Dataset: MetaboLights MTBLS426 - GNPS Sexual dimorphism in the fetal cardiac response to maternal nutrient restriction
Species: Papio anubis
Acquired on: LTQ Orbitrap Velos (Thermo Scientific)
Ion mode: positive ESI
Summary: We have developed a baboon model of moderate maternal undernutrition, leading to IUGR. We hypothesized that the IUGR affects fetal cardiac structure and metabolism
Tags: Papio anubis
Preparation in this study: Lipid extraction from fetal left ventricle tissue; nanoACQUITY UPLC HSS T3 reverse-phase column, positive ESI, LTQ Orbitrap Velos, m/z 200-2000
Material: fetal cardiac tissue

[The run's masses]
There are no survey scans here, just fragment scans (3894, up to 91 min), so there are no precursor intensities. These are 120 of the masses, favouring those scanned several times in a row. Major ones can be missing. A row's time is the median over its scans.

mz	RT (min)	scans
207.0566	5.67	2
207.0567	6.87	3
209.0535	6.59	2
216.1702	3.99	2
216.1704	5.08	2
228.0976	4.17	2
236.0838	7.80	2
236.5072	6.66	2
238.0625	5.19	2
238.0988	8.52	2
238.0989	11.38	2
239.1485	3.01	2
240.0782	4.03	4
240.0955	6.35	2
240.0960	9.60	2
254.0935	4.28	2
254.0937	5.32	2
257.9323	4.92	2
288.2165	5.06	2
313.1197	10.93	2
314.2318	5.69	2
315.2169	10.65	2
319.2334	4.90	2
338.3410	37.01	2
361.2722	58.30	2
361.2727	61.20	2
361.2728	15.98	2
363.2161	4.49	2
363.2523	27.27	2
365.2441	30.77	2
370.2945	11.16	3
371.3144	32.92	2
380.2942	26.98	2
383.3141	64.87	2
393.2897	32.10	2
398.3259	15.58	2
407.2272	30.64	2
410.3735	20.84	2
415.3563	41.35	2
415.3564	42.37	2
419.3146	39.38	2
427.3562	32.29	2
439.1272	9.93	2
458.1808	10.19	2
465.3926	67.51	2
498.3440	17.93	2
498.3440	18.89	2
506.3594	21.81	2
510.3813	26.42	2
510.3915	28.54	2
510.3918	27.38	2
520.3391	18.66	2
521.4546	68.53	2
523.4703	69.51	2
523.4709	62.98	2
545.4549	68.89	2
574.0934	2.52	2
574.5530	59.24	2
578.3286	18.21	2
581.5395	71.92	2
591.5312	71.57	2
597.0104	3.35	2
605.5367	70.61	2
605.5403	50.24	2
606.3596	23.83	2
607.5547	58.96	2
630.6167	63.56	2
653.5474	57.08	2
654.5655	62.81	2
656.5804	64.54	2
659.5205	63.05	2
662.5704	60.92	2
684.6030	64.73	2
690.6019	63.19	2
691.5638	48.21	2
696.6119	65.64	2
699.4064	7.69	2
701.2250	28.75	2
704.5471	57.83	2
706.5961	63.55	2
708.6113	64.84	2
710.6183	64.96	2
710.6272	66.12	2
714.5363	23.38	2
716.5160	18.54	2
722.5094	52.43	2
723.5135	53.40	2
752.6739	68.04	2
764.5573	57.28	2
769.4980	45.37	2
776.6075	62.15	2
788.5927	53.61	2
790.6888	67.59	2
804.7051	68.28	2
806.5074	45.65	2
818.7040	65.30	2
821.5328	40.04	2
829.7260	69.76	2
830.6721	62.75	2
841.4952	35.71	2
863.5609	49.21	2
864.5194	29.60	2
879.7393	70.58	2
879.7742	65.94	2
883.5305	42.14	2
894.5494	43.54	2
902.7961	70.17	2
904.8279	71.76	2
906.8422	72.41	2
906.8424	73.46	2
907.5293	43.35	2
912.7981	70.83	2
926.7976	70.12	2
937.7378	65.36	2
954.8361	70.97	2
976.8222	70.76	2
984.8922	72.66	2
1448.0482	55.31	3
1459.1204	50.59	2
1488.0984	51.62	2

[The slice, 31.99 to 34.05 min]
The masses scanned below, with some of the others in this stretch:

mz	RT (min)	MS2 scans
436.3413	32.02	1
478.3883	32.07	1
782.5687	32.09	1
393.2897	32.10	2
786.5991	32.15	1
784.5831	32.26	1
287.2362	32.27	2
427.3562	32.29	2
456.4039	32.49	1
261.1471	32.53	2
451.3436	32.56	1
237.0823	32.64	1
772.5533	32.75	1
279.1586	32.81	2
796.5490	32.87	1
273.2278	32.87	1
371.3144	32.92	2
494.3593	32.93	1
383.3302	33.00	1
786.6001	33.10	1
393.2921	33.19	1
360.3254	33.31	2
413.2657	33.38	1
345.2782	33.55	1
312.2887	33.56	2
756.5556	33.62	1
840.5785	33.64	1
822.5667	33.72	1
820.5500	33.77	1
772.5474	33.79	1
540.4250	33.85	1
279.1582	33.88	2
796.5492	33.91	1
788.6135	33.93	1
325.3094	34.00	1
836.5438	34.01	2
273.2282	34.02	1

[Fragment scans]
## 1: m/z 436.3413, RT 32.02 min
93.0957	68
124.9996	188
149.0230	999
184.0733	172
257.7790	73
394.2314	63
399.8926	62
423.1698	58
Ion formula probably C26H46NO4+.
Peaks: 149.0230: C8H5O3+

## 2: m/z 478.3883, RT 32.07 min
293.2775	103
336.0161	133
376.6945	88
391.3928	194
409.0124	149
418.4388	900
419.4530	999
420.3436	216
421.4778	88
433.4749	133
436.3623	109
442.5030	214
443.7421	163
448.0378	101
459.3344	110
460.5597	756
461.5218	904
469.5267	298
Ion formula probably C29H52NO4+. Much of the strong signal is not assigned to this ion.

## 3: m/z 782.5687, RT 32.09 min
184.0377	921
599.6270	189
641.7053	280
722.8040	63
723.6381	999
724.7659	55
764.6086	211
Ion formula probably C44H81NO8P+. Much of the strong signal is not assigned to this ion.

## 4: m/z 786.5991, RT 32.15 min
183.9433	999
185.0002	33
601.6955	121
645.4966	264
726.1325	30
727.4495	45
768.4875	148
Ion formula probably C44H85NO8P+. Much of the strong signal is not assigned to this ion.

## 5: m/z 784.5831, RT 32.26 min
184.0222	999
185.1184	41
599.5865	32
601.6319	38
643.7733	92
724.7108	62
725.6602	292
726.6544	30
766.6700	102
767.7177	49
Ion formula probably C44H83NO8P+.

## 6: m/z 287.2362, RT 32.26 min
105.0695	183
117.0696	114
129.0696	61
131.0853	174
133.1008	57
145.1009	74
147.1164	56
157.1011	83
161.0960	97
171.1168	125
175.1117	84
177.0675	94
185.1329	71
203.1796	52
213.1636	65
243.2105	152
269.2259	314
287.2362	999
C20H31O+; most likely C20H32O2 as [M+H-H2O]+. No structure assigned.
Peaks: 105.0695: C8H9+ loss of C12H22O | 117.0696: C9H9+ loss of C11H22O | 129.0696: C10H9+ loss of C10H22O | 131.0853: C10H11+ loss of C10H20O | 133.1008: C10H13+ loss of C10H18O | 145.1009: C11H13+ loss of C9H18O | 147.1164: C11H15+ loss of C9H16O | 157.1011: C12H13+ loss of C8H18O | 161.0960: C11H13O+ loss of C9H18 | 171.1168: C13H15+ loss of C7H16O | 175.1117: C12H15O+ loss of C8H16 | 185.1329: C14H17+ loss of C6H14O | 203.1796: C15H23+ loss of C5H8O | 213.1636: C16H21+ loss of C4H10O | 243.2105: C18H27+ loss of C2H4O | 269.2259: C20H29+ loss of H2O | 287.2362: precursor

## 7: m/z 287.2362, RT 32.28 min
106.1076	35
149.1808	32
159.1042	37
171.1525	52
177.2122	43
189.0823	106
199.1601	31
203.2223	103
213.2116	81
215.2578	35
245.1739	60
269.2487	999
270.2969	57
Ion formula C20H31O+; adduct and structure open. A better scan would help confirm this. Much of the strong signal is not assigned to this ion.

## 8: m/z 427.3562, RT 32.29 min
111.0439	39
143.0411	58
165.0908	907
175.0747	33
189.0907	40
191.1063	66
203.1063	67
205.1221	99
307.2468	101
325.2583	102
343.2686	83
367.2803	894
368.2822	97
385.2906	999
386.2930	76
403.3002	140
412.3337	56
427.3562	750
Ion formula probably C29H47O2+. A better scan would help confirm this. Much of the strong signal is not assigned to this ion.

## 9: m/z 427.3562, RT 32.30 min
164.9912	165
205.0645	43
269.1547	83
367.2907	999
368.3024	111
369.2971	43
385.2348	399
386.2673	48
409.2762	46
Ion formula probably C29H47O2+. A better scan would help confirm this. Much of the strong signal is not assigned to this ion.

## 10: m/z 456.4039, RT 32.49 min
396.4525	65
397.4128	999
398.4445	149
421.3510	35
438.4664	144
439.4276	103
Ion formula probably C27H54NO4+. A better scan would help confirm this. Much of the strong signal is not assigned to this ion.

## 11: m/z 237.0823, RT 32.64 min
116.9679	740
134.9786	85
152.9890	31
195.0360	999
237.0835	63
Likely inorganic or metal-containing ion.

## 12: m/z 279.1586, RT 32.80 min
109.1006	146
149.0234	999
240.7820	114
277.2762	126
C16H23O4+; most likely C16H22O4 as [M+H]+. No structure assigned.
Peaks: 109.1006: C8H13+ loss of C8H10O4 | 149.0234: C8H5O3+ loss of C8H18O

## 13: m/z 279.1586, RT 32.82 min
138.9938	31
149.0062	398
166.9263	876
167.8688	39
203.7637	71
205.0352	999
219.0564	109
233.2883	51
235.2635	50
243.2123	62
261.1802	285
Ion formula C16H23O4+; adduct and structure open. A better scan would help confirm this. Much of the strong signal is not assigned to this ion.

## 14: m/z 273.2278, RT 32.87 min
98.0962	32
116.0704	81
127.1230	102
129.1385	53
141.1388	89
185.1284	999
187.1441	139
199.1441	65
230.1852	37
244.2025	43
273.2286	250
C13H29N4O2+; most likely C13H28N4O2 as [M+H]+. No structure assigned.
Peaks: 116.0704: C5H10NO2+ loss of C8H19N3 | 127.1230: C7H15N2+ loss of C6H14N2O2 | 129.1385: C7H17N2+ loss of C6H12N2O2 | 141.1388: C8H17N2+ loss of C5H12N2O2 | 185.1284: C9H17N2O2+ loss of C4H12N2 | 187.1441: C9H19N2O2+ loss of C4H10N2 | 199.1441: C10H19N2O2+ loss of C3H10N2 | 244.2025: C12H26N3O2+ loss of CH3N | 273.2286: precursor

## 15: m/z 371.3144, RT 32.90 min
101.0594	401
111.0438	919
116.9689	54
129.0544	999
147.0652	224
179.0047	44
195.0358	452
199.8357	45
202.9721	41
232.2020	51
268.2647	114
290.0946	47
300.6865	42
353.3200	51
Likely Di(2-ethylhexyl) adipate, CCCCC(CC)COC(=O)CCCCC(=O)OCC(CC)CCCC (C22H42O4, [M+H]+).
Ranked candidates for C22H42O4 [M+H]+: 76% Di(2-ethylhexyl) adipate, CCCCC(CC)COC(=O)CCCCC(=O)OCC(CC)CCCC | 5% Dioctyl adipate, CCCCCCCCOC(=O)CCCCC(=O)OCCCCCCCC | 19% something else
Peaks: 101.0594: C5H9O2+ | 111.0438: C6H7O2+ | 129.0544: C6H9O3+ | 147.0652: C6H11O4+

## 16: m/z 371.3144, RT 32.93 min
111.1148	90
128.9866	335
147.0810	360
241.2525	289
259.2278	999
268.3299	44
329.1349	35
Ion formula probably C22H43O4+.
Peaks: 147.0810: C10H11O+ | 241.2525: C16H33O+ loss of C6H10O3 | 259.2278: C15H31O3+ loss of C7H12O

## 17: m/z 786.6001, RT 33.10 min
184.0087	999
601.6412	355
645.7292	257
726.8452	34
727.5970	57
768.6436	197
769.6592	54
Ion formula probably C44H85NO8P+.

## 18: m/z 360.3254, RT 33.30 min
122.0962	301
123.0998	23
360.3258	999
C24H42NO+; most likely C24H41NO as [M+H]+. No structure assigned.
Ranked candidates for C24H41NO [M+H]+: 35% N-(2,6-dimethylphenyl)hexadecanamide, CCCCCCCCCCCCCCCC(=O)Nc1c(C)cccc1C | 7% N-(4-ethylphenyl)hexadecanamide, CCCCCCCCCCCCCCCC(=O)Nc1ccc(CC)cc1 | 5% C16 0 N-Acyl 2-phenylethylamine, CCCCCCCCCCCCCCCC(=O)NCCc1ccccc1 | 53% something else
Peaks: 122.0962: C8H12N+ | 360.3258: precursor

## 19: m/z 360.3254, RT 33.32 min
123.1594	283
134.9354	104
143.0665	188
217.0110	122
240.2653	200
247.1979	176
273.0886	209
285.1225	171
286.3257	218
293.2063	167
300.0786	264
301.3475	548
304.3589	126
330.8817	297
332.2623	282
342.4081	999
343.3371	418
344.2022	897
Ion formula C24H42NO+; adduct and structure open. A better scan would help confirm this. Much of the strong signal is not assigned to this ion.

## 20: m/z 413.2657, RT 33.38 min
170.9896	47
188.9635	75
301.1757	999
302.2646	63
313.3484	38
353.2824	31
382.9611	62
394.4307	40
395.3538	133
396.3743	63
Ion formula probably C24H38NaO4+.
Peaks: 301.1757: C17H26NaO3+ loss of C7H12O

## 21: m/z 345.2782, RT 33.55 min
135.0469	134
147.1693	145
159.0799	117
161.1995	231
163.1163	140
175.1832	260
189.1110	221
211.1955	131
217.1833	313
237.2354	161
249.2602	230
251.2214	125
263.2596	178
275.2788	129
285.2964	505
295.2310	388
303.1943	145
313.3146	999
Ion formula C23H37O2+; adduct and structure open. A better scan would help confirm this. Much of the strong signal is not assigned to this ion.

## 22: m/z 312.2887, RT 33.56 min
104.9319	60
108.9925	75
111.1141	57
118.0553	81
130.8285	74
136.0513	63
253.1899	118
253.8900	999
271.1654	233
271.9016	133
Ion formula probably C19H38NO2+.

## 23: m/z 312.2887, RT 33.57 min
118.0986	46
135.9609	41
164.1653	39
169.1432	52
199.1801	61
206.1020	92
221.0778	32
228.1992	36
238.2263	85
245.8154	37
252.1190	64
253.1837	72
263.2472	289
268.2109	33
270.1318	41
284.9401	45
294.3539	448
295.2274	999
Ion formula probably C19H38NO2+. Much of the strong signal is not assigned to this ion.

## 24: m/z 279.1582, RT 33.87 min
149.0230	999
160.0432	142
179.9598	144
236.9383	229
C16H23O4+; most likely C16H22O4 as [M+H]+. No structure assigned.
Ranked candidates for C16H22O4 [M+H]+: 26% Octyl hydrogen phthalate, CCCCCCCCOC(=O)c1ccccc1C(=O)O | 7% Diisobutyl phthalate, CC(C)COC(=O)c1ccccc1C(=O)OCC(C)C | 6% Dibutyl phthalate, CCCCOC(=O)c1ccccc1C(=O)OCCCC | 61% something else
Peaks: 149.0230: C8H5O3+ loss of C8H18O

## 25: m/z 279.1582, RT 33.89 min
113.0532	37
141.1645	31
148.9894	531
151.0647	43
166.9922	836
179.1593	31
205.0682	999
Ion formula C16H23O4+; adduct and structure open. A better scan would help confirm this. Much of the strong signal is not assigned to this ion.

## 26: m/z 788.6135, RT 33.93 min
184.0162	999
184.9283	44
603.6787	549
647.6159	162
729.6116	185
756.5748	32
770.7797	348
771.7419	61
A weak lead: PC 36:1, C44H86NO8P, [M+H]+.
Peaks: 184.0162: C7H7NO3P+ | 603.6787: C43H87+ loss of CNO8P

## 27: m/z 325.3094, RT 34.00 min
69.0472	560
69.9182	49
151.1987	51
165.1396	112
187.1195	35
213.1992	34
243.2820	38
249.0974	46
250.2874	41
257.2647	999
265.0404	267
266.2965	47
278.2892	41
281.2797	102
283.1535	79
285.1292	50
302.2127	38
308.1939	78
Ion formula probably C21H41O2+. A better scan would help confirm this. Much of the strong signal is not assigned to this ion.

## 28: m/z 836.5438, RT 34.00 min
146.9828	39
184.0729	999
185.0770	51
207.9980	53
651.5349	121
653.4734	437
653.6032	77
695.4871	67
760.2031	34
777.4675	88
[M+H]+ of C46H78NO10P; a weak lead is CCCc1oc(CCCCCCCCC(=O)OCC(COP(=O)([O-])OCC[N+](C)(C)C)OC(=O)CCCC=CCC=CCC=CCC=CCCCCCO)c(C)c1C or something close to it.
Peaks: 184.0729: C5H15NO4P+ | 777.4675: C43H70O10P+ loss of C3H9N

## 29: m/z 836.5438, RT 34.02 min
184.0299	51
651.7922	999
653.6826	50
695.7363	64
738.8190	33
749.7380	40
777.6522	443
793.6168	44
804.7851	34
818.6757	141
Ion formula C46H79NO10P+; adduct and structure open. A better scan would help confirm this. Much of the strong signal is not assigned to this ion.

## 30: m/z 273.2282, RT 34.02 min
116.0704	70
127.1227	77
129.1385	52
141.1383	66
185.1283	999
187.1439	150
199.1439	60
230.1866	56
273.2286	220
C13H29N4O2+; most likely C13H28N4O2 as [M+H]+. No structure assigned.
Peaks: 116.0704: C5H10NO2+ loss of C8H19N3 | 127.1227: C7H15N2+ loss of C6H14N2O2 | 129.1385: C7H17N2+ loss of C6H12N2O2 | 141.1383: C8H17N2+ loss of C5H12N2O2 | 185.1283: C9H17N2O2+ loss of C4H12N2 | 187.1439: C9H19N2O2+ loss of C4H10N2 | 199.1439: C10H19N2O2+ loss of C3H10N2 | 230.1866: C11H24N3O2+ loss of C2H5N | 273.2286: precursor

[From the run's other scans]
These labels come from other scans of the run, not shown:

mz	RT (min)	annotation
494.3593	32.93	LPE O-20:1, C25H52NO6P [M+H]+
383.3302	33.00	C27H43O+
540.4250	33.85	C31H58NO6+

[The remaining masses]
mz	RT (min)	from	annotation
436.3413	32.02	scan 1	tentatively C26H46NO4+
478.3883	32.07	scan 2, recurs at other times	tentatively C29H52NO4+ (the spectrum may be mixed) (perhaps background, or a peak's tail)
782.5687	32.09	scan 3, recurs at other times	tentatively C44H81NO8P+ (the spectrum may be mixed) (perhaps background, or a peak's tail)
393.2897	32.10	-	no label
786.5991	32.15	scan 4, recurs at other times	tentatively C44H85NO8P+ (the spectrum may be mixed) (perhaps background, or a peak's tail)
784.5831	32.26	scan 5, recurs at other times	tentatively C44H83NO8P+ (perhaps background, or a peak's tail)
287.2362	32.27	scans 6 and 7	probably C20H32O2 [M+H-H2O]+
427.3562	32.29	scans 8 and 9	tentatively C29H47O2+ (the spectrum may be mixed)
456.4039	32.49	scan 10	tentatively C27H54NO4+ (the spectrum may be mixed)
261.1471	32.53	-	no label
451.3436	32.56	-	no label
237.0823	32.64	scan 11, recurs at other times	probably an inorganic or metal-containing ion (perhaps background, or a peak's tail)
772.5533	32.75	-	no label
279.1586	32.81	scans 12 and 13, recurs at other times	probably C16H22O4 [M+H]+ (perhaps background, or a peak's tail)
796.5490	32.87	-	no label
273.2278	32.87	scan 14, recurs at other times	probably C13H28N4O2 [M+H]+ (perhaps background, or a peak's tail)
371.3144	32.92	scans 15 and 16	likely Di(2-ethylhexyl) adipate, C22H42O4 [M+H]+, usually a lab contaminant
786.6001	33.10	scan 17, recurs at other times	tentatively C44H85NO8P+ (perhaps background, or a peak's tail)
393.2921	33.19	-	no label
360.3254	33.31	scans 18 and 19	probably C24H41NO [M+H]+
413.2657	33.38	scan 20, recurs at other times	tentatively C24H38NaO4+ (perhaps background, or a peak's tail)
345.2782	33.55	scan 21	probably C23H37O2+ (the spectrum may be mixed)
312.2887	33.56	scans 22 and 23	tentatively C19H38NO2+
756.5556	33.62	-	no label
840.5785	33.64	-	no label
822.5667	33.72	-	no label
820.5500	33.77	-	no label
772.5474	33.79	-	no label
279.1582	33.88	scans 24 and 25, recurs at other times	probably C16H22O4 [M+H]+ (perhaps background, or a peak's tail)
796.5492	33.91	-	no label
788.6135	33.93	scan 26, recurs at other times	tentatively PC 36:1, C44H86NO8P [M+H]+ (perhaps background, or a peak's tail)
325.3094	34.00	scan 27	tentatively C21H41O2+ (the spectrum may be mixed)
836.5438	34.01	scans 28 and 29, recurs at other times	tentatively CCCc1oc(CCCCCCCCC(=O)OCC(COP(=O)([O-])OCC[N+](C)(C)C)OC(=O)CCCC=CCC=CCC=CCC=CCCCCCO)c(C)c1C or an isomer, C46H78NO10P [M+H]+ (perhaps background, or a peak's tail)
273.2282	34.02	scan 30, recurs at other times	probably C13H28N4O2 [M+H]+ (perhaps background, or a peak's tail)